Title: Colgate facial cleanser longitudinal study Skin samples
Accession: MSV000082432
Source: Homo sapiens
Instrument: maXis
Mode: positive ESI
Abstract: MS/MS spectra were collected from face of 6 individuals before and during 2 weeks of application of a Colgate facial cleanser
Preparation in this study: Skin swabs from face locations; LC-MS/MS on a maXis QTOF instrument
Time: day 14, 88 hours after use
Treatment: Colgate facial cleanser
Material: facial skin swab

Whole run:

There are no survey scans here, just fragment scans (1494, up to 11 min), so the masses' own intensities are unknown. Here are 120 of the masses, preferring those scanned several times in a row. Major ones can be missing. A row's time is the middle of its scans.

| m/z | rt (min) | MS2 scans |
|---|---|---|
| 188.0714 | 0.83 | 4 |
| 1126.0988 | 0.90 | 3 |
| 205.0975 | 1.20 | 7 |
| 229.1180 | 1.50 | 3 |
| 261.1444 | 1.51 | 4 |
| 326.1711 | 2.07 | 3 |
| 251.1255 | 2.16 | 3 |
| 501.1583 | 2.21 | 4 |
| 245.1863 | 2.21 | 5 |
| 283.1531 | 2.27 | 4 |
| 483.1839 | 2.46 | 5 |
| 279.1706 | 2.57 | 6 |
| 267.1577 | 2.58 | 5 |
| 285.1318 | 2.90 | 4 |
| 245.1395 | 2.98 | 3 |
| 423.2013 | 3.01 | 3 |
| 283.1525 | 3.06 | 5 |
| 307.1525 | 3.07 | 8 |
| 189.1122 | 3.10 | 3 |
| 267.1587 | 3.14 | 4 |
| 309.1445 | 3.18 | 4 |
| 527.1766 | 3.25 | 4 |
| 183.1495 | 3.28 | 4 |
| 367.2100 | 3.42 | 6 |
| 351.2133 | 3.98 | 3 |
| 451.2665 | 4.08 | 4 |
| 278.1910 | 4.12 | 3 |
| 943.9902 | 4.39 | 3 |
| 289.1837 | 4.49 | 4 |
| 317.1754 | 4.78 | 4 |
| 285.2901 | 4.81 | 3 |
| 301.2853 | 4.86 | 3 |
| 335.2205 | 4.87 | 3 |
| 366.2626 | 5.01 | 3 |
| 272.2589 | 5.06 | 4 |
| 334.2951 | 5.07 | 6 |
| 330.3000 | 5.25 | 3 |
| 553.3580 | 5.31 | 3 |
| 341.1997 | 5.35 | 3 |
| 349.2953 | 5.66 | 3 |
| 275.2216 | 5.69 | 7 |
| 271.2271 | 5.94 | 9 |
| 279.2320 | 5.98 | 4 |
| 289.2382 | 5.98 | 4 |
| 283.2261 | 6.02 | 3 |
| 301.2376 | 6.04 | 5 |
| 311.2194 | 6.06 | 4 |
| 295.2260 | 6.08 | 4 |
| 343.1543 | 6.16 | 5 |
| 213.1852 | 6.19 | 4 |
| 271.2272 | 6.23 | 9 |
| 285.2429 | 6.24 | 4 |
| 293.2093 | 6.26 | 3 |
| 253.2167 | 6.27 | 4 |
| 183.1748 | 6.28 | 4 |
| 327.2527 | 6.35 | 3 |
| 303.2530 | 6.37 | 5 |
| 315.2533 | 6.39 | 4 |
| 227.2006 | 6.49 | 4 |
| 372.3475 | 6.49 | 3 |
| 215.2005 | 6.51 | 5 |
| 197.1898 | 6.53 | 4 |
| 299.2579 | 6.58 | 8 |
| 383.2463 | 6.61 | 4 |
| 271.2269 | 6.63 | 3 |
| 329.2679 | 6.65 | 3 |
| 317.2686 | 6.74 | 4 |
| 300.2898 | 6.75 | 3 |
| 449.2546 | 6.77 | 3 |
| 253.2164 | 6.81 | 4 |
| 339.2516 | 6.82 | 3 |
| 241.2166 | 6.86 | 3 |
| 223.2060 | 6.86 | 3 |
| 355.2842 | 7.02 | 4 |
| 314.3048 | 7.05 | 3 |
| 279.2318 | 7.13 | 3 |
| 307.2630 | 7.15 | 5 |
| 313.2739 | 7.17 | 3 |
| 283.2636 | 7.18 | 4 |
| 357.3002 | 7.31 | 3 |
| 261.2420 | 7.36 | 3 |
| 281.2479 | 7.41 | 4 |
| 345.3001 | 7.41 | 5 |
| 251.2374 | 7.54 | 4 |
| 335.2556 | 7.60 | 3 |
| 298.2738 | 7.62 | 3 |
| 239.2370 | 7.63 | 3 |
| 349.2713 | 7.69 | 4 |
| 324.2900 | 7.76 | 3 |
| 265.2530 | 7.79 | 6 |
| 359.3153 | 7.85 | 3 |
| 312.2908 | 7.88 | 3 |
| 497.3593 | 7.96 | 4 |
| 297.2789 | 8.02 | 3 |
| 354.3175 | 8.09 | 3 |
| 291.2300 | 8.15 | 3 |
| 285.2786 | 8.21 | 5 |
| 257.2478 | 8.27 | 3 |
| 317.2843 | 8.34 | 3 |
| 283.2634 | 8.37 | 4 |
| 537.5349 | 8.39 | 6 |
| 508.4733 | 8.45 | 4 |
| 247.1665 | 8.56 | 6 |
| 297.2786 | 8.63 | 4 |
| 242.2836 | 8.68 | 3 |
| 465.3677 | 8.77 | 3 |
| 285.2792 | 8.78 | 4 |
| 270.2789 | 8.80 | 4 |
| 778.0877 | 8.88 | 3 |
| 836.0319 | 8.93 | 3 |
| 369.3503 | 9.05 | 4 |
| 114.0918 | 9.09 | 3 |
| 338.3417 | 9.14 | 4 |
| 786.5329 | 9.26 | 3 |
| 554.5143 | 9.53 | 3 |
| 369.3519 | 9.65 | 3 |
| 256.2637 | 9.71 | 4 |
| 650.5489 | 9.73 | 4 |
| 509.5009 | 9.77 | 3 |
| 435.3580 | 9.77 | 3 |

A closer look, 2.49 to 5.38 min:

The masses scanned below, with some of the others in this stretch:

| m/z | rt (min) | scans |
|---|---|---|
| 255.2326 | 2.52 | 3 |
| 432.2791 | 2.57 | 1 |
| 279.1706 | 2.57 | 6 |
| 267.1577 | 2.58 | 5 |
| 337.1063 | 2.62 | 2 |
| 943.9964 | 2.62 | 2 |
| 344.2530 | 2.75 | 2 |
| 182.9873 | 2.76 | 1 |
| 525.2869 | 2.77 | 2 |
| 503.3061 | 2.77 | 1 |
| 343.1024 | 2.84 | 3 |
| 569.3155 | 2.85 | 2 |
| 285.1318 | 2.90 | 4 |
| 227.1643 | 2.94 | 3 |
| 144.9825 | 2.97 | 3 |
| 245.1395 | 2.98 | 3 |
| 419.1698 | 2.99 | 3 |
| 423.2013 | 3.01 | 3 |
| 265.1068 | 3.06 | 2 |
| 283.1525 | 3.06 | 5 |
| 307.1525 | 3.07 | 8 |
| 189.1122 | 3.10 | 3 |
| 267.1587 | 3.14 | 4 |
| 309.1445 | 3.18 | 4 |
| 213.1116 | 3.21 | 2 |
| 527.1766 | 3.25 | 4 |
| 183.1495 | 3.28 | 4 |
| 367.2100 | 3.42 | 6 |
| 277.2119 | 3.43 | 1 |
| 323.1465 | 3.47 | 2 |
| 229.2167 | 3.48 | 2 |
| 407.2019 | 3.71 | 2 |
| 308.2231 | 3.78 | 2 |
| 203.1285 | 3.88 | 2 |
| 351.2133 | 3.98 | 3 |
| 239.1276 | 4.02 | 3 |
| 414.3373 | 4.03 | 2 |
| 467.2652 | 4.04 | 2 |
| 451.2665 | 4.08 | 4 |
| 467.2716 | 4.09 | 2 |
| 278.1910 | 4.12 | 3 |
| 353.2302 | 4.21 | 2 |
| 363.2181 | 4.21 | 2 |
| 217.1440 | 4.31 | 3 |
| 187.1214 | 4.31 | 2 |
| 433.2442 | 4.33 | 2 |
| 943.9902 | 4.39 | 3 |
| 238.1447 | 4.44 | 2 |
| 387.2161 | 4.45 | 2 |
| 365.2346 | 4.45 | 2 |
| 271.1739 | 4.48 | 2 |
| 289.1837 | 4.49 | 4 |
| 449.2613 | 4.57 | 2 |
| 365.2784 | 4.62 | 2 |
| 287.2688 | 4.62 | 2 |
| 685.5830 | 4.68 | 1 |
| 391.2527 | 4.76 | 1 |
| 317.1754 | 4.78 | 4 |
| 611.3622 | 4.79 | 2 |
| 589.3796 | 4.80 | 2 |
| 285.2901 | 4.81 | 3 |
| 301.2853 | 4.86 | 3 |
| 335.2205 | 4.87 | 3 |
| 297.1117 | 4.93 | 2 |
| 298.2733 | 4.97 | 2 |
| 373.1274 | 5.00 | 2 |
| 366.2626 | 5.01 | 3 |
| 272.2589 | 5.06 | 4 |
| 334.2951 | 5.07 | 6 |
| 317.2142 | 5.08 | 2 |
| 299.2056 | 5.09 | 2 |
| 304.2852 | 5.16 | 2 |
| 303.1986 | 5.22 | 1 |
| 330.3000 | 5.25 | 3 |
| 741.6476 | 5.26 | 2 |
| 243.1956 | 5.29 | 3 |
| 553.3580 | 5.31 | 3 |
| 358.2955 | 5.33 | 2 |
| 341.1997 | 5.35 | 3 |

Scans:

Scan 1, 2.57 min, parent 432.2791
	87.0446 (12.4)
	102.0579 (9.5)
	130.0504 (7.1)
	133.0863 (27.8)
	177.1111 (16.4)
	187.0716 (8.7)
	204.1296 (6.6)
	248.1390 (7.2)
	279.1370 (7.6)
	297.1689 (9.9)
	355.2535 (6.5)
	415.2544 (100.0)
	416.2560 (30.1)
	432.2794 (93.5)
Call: Ion formula C18H42NO10+; adduct and structure open. Another ion of the same compound would help confirm this.
Peak assignments:
87.0446: C4H7O2+
133.0863: C6H13O3+
177.1111: C8H17O4+
415.2544: C18H39O10+ (NH3 lost)
432.2794: C18H42NO10+ (precursor)

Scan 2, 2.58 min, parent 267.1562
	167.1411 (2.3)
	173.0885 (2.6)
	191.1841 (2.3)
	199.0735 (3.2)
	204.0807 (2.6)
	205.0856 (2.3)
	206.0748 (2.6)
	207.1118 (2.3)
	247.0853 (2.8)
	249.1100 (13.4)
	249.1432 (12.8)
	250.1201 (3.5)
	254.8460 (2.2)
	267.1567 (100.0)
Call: Best ion formula, uncertain: C15H23O4+. This scan alone may not settle the call.

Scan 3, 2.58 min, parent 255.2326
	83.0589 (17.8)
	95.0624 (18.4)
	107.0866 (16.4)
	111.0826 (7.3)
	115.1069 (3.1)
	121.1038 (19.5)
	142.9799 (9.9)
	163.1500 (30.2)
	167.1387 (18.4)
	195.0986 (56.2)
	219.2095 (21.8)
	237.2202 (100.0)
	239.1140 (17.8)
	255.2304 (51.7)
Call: Ion C16H31O2+, likely [M+H]+ of C16H30O2; structure open.

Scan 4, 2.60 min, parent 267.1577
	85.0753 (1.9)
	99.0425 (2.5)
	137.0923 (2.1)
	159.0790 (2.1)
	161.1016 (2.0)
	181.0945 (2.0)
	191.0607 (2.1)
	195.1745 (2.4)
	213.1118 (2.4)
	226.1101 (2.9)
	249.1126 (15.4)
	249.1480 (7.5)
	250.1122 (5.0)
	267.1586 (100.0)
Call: Best ion formula, uncertain: C15H23O4+. This scan alone may not settle the call.

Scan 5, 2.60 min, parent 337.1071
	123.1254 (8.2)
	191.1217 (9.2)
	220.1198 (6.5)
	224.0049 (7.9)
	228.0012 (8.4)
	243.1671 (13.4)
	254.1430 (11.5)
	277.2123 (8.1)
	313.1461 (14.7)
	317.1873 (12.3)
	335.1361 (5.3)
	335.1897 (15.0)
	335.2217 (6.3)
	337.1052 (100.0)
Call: Best ion formula, uncertain: C18H18NaO5+. Another ion of the same compound would help confirm this.

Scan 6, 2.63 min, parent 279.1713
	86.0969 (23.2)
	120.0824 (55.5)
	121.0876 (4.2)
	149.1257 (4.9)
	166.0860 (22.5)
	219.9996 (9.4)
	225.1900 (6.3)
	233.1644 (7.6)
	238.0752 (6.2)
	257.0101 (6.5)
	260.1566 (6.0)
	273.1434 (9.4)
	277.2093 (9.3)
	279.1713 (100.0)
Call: Ion formula C15H23N2O3+; adduct and structure open. This scan alone may not settle the call.

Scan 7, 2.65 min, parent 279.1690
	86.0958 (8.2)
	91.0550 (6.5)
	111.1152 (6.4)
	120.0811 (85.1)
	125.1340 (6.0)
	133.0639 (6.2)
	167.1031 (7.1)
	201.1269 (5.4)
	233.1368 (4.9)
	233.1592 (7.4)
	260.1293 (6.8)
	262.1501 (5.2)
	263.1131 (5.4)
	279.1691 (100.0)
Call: Tentatively Phenylalanylisoleucine, CCC(C)C(NC(=O)C(N)Cc1ccccc1)C(=O)O or a related isomer (C15H22N2O3, [M+H]+).
Peak assignments:
86.0958: C5H12N+
91.0550: C7H7+
120.0811: C8H10N+
133.0639: C9H9O+
201.1269: C14H17O+ (CH6N2O2 lost)
279.1691: C15H23N2O3+ (precursor)
Chance of each structure for C15H22N2O3 [M+H]+:
Phenylalanylisoleucine, CCC(C)C(NC(=O)C(N)Cc1ccccc1)C(=O)O, p=14%
H-Phe-Leu-OH, CC(C)CC(NC(=O)C(N)Cc1ccccc1)C(=O)O, p=5%
none of these, p=81%

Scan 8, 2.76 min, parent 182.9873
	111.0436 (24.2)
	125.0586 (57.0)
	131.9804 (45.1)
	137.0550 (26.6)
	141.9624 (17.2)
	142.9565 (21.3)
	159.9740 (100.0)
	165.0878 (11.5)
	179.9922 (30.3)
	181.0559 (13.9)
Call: Best ion formula, uncertain: C9H4NaOS+. Some main peaks are unassigned, so the spectrum may be mixed.

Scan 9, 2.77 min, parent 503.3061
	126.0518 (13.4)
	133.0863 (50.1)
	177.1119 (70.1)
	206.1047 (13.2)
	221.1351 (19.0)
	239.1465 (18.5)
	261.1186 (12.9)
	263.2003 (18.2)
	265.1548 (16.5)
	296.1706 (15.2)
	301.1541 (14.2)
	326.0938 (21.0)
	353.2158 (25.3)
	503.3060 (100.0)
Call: [M+H]+ of C22H46O12, probably undecaethylene glycol, OCCOCCOCCOCCOCCOCCOCCOCCOCCOCCOCCO.

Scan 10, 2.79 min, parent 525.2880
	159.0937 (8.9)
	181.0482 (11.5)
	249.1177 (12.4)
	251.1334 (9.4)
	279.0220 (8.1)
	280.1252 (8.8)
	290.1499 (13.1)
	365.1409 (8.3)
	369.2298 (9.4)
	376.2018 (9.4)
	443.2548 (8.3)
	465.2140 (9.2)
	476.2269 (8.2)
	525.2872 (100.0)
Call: Appears at about the same time as scan 9, and the two masses fit one molecule, C22H46O12, as [M+H]+ there and [M+Na]+ here. So this ion is probably C22H46NaO12+.

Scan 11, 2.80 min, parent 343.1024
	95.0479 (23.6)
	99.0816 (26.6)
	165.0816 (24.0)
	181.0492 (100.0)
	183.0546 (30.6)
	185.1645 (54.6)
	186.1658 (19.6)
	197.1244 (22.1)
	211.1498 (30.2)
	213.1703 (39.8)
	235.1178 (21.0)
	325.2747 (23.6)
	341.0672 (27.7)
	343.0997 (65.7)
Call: Ion formula C15H19O9+; adduct and structure open. This scan alone may not settle the call. Some main peaks are unassigned, so the spectrum may be mixed.

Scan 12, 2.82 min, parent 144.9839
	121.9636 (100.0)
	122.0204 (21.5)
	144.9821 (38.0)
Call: Best ion formula, uncertain: C5H2N2NaS+. This scan alone may not settle the call. Some main peaks are unassigned, so the spectrum may be mixed.

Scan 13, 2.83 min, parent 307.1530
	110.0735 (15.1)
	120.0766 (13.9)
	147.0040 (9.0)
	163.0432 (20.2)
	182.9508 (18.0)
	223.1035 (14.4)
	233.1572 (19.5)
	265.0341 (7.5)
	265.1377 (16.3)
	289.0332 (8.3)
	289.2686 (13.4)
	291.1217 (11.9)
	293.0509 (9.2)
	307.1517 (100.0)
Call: Best ion formula, uncertain: C15H24NaO5+. This scan alone may not settle the call.

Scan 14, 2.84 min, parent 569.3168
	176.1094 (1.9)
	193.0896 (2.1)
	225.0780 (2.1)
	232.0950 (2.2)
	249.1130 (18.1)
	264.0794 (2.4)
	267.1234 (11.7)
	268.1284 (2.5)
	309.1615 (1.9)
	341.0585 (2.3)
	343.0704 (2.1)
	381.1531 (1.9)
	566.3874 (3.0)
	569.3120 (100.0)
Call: Tentatively dodecaethylene glycol, OCCOCCOCCOCCOCCOCCOCCOCCOCCOCCOCCOCCO (C24H50O13, [M+Na]+). Another ion of the same compound would help confirm this.
Peak assignments:
249.1130: C14H17O4+
267.1234: C14H19O5+
569.3120: C24H50NaO13+ (precursor)

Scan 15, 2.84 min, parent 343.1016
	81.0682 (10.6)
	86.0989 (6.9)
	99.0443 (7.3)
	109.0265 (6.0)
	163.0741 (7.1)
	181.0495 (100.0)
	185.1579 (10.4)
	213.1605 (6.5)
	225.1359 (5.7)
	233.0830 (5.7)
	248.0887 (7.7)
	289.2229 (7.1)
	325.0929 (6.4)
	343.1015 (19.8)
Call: Best ion formula, uncertain: C15H19O9+.
Peak assignments:
99.0443: C5H7O2+
163.0741: C10H11O2+
181.0495: C9H9O4+
325.0929: C15H17O8+ (H2O lost)
343.1015: C15H19O9+ (precursor)

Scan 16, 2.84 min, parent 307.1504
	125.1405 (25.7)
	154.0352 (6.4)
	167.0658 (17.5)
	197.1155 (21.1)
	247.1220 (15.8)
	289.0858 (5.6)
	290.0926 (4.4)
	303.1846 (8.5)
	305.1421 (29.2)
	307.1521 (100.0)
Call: Best ion formula, uncertain: C15H24NaO5+. This scan alone may not settle the call.

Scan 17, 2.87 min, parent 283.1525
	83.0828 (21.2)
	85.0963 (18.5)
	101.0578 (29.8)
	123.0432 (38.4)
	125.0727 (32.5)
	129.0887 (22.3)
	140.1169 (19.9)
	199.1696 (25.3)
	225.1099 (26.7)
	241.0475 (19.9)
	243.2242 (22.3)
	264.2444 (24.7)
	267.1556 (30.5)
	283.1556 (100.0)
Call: Best ion formula, uncertain: C15H23O5+. This scan alone may not settle the call. Some main peaks are unassigned, so the spectrum may be mixed.

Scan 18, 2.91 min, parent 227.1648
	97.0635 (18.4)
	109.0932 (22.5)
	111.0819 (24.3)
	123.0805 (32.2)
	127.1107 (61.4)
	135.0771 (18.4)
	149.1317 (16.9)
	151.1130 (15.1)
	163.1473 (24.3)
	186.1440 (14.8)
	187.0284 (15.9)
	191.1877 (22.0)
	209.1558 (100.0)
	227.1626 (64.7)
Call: Ion formula C13H23O3+; adduct and structure open. This scan alone may not settle the call.

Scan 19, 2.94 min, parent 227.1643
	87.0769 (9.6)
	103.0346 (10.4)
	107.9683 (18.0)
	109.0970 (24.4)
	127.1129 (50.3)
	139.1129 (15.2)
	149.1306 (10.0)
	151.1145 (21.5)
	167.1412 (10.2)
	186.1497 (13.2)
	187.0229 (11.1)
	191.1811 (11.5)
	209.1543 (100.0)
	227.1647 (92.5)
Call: Ion formula C13H23O3+; adduct and structure open. This scan alone may not settle the call.

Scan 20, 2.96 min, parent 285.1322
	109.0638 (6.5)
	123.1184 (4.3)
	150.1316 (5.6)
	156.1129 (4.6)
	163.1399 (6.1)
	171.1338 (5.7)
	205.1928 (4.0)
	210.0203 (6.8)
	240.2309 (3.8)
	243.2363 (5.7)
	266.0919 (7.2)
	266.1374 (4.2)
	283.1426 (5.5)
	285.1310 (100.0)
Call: Ion formula C12H22NaO6+; adduct and structure open. Another ion of the same compound would help confirm this.

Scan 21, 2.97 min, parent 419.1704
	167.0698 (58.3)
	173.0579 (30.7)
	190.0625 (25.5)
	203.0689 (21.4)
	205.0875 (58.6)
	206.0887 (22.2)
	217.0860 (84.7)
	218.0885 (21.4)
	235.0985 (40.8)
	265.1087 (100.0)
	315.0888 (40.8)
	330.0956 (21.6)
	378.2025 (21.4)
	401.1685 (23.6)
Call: Tentatively syringaresinol, COc1cc(C2OCC3C(c4cc(OC)c(O)c(OC)c4)OCC23)cc(OC)c1O (C22H26O8, [M+H]+).

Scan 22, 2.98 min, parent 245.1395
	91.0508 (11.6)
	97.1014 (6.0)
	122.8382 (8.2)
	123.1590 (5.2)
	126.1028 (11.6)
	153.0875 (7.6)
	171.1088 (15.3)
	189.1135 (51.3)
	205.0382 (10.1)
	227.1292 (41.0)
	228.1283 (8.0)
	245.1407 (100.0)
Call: Neutral losses: H2O to 227.1292. Tentative formulas, best first: C13H17N4O+, score 0.50. If right, neutral C13H16N4O, [M+H]+. If C13H17N4O+: fragment formulas: 227.1292 C13H15N4+, 189.1135 C10H13N4+, 126.1028 C6H12N3+, 97.1014 C7H13+.

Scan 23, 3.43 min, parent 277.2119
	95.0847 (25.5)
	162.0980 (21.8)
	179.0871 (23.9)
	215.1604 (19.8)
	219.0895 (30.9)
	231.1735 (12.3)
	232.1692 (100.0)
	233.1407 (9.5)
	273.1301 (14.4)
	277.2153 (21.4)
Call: Best ion formula, uncertain: C16H30NaO2+. Another ion of the same compound would help confirm this. Some main peaks are unassigned, so the spectrum may be mixed.

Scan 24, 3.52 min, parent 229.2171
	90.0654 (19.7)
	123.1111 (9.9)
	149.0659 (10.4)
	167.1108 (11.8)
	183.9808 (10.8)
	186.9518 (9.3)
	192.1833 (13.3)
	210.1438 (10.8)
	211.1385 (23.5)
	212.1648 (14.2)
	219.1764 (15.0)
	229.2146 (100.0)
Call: Best ion formula, uncertain: C14H29O2+. This scan alone may not settle the call. Some main peaks are unassigned, so the spectrum may be mixed.

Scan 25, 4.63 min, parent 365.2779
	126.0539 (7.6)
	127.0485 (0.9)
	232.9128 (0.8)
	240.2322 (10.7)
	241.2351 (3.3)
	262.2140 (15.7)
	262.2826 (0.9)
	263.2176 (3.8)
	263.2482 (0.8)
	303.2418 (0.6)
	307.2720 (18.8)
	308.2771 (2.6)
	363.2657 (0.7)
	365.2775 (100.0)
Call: [M+Na]+ of C19H38N2O3: Lauramidopropyl betaine, CCCCCCCCCCCC(=O)NCCC[N+](C)(C)CC(=O)[O-], or an isomer much like it.
Peak assignments:
126.0539: C6H8NO2+
127.0485: C3H8N2NaO2+
240.2322: C15H30NO+
263.2482: C17H31N2+
365.2775: C19H38N2NaO3+ (precursor)

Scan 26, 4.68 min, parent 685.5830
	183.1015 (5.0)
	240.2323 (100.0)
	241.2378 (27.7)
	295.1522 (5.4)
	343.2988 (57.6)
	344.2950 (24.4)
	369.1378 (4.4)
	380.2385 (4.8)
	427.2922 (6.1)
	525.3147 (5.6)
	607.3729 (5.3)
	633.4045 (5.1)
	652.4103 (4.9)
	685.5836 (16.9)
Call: Elutes with scan 25, and together they fit one molecule, C19H38N2O3, as [M+Na]+ there and [2M+H]+ here. The ion is then C38H77N4O6+.
Peak assignments:
183.1015: C10H15O3+
240.2323: C15H30NO+
343.2988: C24H39O+
344.2950: C23H38NO+
685.5836: C38H77N4O6+ (precursor)

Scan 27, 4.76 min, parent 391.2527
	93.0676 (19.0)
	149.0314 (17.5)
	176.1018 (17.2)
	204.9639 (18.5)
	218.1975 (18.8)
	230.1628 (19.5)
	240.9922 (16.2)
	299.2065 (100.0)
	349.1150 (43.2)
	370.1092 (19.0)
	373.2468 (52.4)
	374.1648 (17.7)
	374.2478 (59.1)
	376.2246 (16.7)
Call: Unassigned.

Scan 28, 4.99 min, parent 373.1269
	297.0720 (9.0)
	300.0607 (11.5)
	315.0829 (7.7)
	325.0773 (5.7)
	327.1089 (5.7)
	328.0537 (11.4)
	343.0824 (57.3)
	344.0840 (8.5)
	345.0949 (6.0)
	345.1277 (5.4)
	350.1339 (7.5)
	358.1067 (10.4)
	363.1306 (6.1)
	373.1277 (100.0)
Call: Ion C20H21O7+, likely [M+H]+ of C20H20O7; structure open.
Peak assignments:
343.0824: C18H15O7+ (C2H6 lost)
345.0949: C18H17O7+ (C2H4 lost)
373.1277: C20H21O7+ (precursor)
Chance of each structure for C20H20O7 [M+H]+:
Tangeritin, COc1ccc(-c2cc(=O)c3c(OC)c(OC)c(OC)c(OC)c3o2)cc1, p=34%
3,5,6,7,8-Pentamethoxyflavone, COc1c(OC)c(OC)c2c(=O)c(OC)c(-c3ccccc3)oc2c1OC, p=3%
5,6,7,8-tetramethoxy-3-(4-methoxyphenyl)chromen-4-one, COc1ccc(-c2coc3c(OC)c(OC)c(OC)c(OC)c3c2=O)cc1, p=3%
none of these, p=60%

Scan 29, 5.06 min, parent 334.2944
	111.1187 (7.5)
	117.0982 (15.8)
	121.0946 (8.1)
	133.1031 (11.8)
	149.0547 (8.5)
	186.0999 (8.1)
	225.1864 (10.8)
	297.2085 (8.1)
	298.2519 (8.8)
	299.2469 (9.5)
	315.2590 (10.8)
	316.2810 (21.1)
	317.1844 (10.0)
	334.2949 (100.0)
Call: Best ion formula, uncertain: C18H40NO4+. This scan alone may not settle the call.

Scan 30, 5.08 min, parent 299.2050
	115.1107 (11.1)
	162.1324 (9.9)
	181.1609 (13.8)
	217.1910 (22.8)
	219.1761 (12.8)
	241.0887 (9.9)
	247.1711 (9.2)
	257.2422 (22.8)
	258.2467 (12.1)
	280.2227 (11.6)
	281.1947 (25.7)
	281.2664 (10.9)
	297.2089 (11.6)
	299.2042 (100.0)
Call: Neutral losses: H2O to 281.1947.

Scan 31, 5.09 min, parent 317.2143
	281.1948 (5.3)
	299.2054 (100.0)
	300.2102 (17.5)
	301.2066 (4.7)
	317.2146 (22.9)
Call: Best ion formula, uncertain: C17H33O3S+.
Peak assignments:
281.1948: C17H29OS+ (2 H2O lost)
299.2054: C17H31O2S+ (H2O lost)
317.2146: C17H33O3S+ (precursor)

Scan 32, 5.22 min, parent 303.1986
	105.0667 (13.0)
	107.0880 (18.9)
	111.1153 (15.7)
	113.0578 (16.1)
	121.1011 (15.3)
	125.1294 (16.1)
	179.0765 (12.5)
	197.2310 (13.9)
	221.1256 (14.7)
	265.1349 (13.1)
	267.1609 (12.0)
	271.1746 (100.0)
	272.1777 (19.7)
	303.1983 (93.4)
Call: Fragments with one fitting formula: 111.1153 C8H15+.

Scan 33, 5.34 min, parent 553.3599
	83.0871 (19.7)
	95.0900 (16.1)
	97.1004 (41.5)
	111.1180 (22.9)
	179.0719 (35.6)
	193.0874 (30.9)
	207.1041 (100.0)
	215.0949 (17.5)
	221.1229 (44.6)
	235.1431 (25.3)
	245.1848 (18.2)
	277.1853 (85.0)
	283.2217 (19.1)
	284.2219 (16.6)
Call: The ion at 277.1853 would be the monomer if this is a proton-bound dimer. Fragments with one fitting formula: 97.1004 C7H13+.

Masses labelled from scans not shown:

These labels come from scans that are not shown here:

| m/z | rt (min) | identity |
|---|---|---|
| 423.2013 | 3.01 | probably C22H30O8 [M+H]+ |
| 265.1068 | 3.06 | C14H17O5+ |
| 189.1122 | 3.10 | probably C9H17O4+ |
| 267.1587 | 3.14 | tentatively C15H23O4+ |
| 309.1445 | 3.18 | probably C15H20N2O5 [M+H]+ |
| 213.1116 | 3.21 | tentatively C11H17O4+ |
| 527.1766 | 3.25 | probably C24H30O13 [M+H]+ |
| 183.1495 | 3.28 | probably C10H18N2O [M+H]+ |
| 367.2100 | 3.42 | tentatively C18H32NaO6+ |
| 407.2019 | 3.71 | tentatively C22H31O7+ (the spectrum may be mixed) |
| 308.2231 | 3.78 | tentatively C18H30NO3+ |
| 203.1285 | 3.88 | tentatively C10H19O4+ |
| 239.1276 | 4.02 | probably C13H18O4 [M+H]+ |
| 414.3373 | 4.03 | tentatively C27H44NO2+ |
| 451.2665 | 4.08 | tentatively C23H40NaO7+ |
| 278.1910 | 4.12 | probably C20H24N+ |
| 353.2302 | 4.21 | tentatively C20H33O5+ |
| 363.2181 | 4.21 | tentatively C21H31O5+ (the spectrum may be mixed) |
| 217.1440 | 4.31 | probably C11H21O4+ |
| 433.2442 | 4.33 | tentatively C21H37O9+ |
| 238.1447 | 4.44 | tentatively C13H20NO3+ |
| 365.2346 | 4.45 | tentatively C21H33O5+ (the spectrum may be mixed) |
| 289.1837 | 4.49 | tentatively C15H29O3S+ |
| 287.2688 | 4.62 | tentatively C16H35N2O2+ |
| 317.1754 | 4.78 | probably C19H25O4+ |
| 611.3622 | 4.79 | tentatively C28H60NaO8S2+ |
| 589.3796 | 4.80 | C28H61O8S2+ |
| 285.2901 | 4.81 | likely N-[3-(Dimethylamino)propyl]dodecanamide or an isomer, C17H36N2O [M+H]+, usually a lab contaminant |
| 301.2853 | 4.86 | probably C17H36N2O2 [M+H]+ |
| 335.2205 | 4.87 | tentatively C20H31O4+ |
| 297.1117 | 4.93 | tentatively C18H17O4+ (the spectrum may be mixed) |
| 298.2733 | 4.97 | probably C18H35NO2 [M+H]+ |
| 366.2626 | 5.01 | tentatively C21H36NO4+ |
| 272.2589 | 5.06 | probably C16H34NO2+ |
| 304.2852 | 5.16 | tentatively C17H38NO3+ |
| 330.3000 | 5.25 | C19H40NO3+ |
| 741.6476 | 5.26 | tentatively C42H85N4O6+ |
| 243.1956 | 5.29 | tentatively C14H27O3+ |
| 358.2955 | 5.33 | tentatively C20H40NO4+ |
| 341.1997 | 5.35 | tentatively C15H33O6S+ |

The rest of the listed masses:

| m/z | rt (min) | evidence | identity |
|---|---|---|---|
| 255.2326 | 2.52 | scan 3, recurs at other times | probably C16H30O2 [M+H]+ (perhaps background, or a peak's tail) |
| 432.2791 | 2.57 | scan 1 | probably C18H42NO10+ |
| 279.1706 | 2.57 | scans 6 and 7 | tentatively Phenylalanylisoleucine or an isomer, C15H22N2O3 [M+H]+ |
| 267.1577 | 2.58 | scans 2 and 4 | tentatively C15H23O4+ |
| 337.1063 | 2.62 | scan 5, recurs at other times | tentatively C18H18NaO5+ (perhaps background, or a peak's tail) |
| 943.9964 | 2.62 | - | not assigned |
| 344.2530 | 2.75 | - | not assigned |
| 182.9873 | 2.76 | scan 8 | tentatively C9H4NaOS+ (the spectrum may be mixed) |
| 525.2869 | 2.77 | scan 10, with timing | probably [M+Na]+ of the molecule that gives 503.3061 (likely undecaethylene glycol), usually a lab contaminant |
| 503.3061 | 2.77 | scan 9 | likely undecaethylene glycol, C22H46O12 [M+H]+, usually a lab contaminant |
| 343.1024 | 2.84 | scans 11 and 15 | probably C15H19O9+ (the spectrum may be mixed) |
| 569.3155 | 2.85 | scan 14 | tentatively dodecaethylene glycol, C24H50O13 [M+Na]+, usually a lab contaminant |
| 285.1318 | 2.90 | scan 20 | probably C12H22NaO6+ |
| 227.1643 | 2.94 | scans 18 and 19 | probably C13H23O3+ |
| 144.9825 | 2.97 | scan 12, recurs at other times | tentatively C5H2N2NaS+ (the spectrum may be mixed) (perhaps background, or a peak's tail) |
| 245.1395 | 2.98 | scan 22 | not assigned |
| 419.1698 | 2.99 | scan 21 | tentatively syringaresinol, C22H26O8 [M+H]+ |
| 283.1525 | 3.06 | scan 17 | tentatively C15H23O5+ (the spectrum may be mixed) |
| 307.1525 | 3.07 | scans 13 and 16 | tentatively C15H24NaO5+ |
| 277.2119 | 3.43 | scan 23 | tentatively C16H30NaO2+ (the spectrum may be mixed) |
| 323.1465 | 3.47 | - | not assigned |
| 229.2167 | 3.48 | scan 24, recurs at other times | tentatively C14H29O2+ (the spectrum may be mixed) (perhaps background, or a peak's tail) |
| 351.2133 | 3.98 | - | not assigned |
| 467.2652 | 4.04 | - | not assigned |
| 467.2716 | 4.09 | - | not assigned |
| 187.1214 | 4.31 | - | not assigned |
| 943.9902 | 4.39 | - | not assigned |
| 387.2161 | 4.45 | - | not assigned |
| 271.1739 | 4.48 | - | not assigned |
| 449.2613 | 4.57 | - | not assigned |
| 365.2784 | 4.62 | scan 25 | Lauramidopropyl betaine or an isomer, C19H38N2O3 [M+Na]+, usually a lab contaminant |
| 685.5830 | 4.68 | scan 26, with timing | probably [2M+H]+ of the molecule that gives 365.2784 (Lauramidopropyl betaine or an isomer), usually a lab contaminant |
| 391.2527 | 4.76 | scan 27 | not assigned |
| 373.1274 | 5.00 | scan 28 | probably C20H20O7 [M+H]+ |
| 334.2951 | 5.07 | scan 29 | tentatively C18H40NO4+ |
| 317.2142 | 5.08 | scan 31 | tentatively C17H33O3S+ |
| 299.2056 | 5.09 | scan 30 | not assigned |
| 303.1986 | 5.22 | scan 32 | not assigned |
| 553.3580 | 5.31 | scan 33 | not assigned |

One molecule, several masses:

- At 2.77 min, 2 masses probably come from one molecule, likely undecaethylene glycol (C22H46O12), usually a lab contaminant: 503.3061 [M+H]+ and 525.2869 [M+Na]+.
- At 4.62 min, 2 masses probably come from one molecule, Lauramidopropyl betaine or an isomer (C19H38N2O3), usually a lab contaminant: 365.2784 [M+Na]+ and 685.5830 [2M+H]+.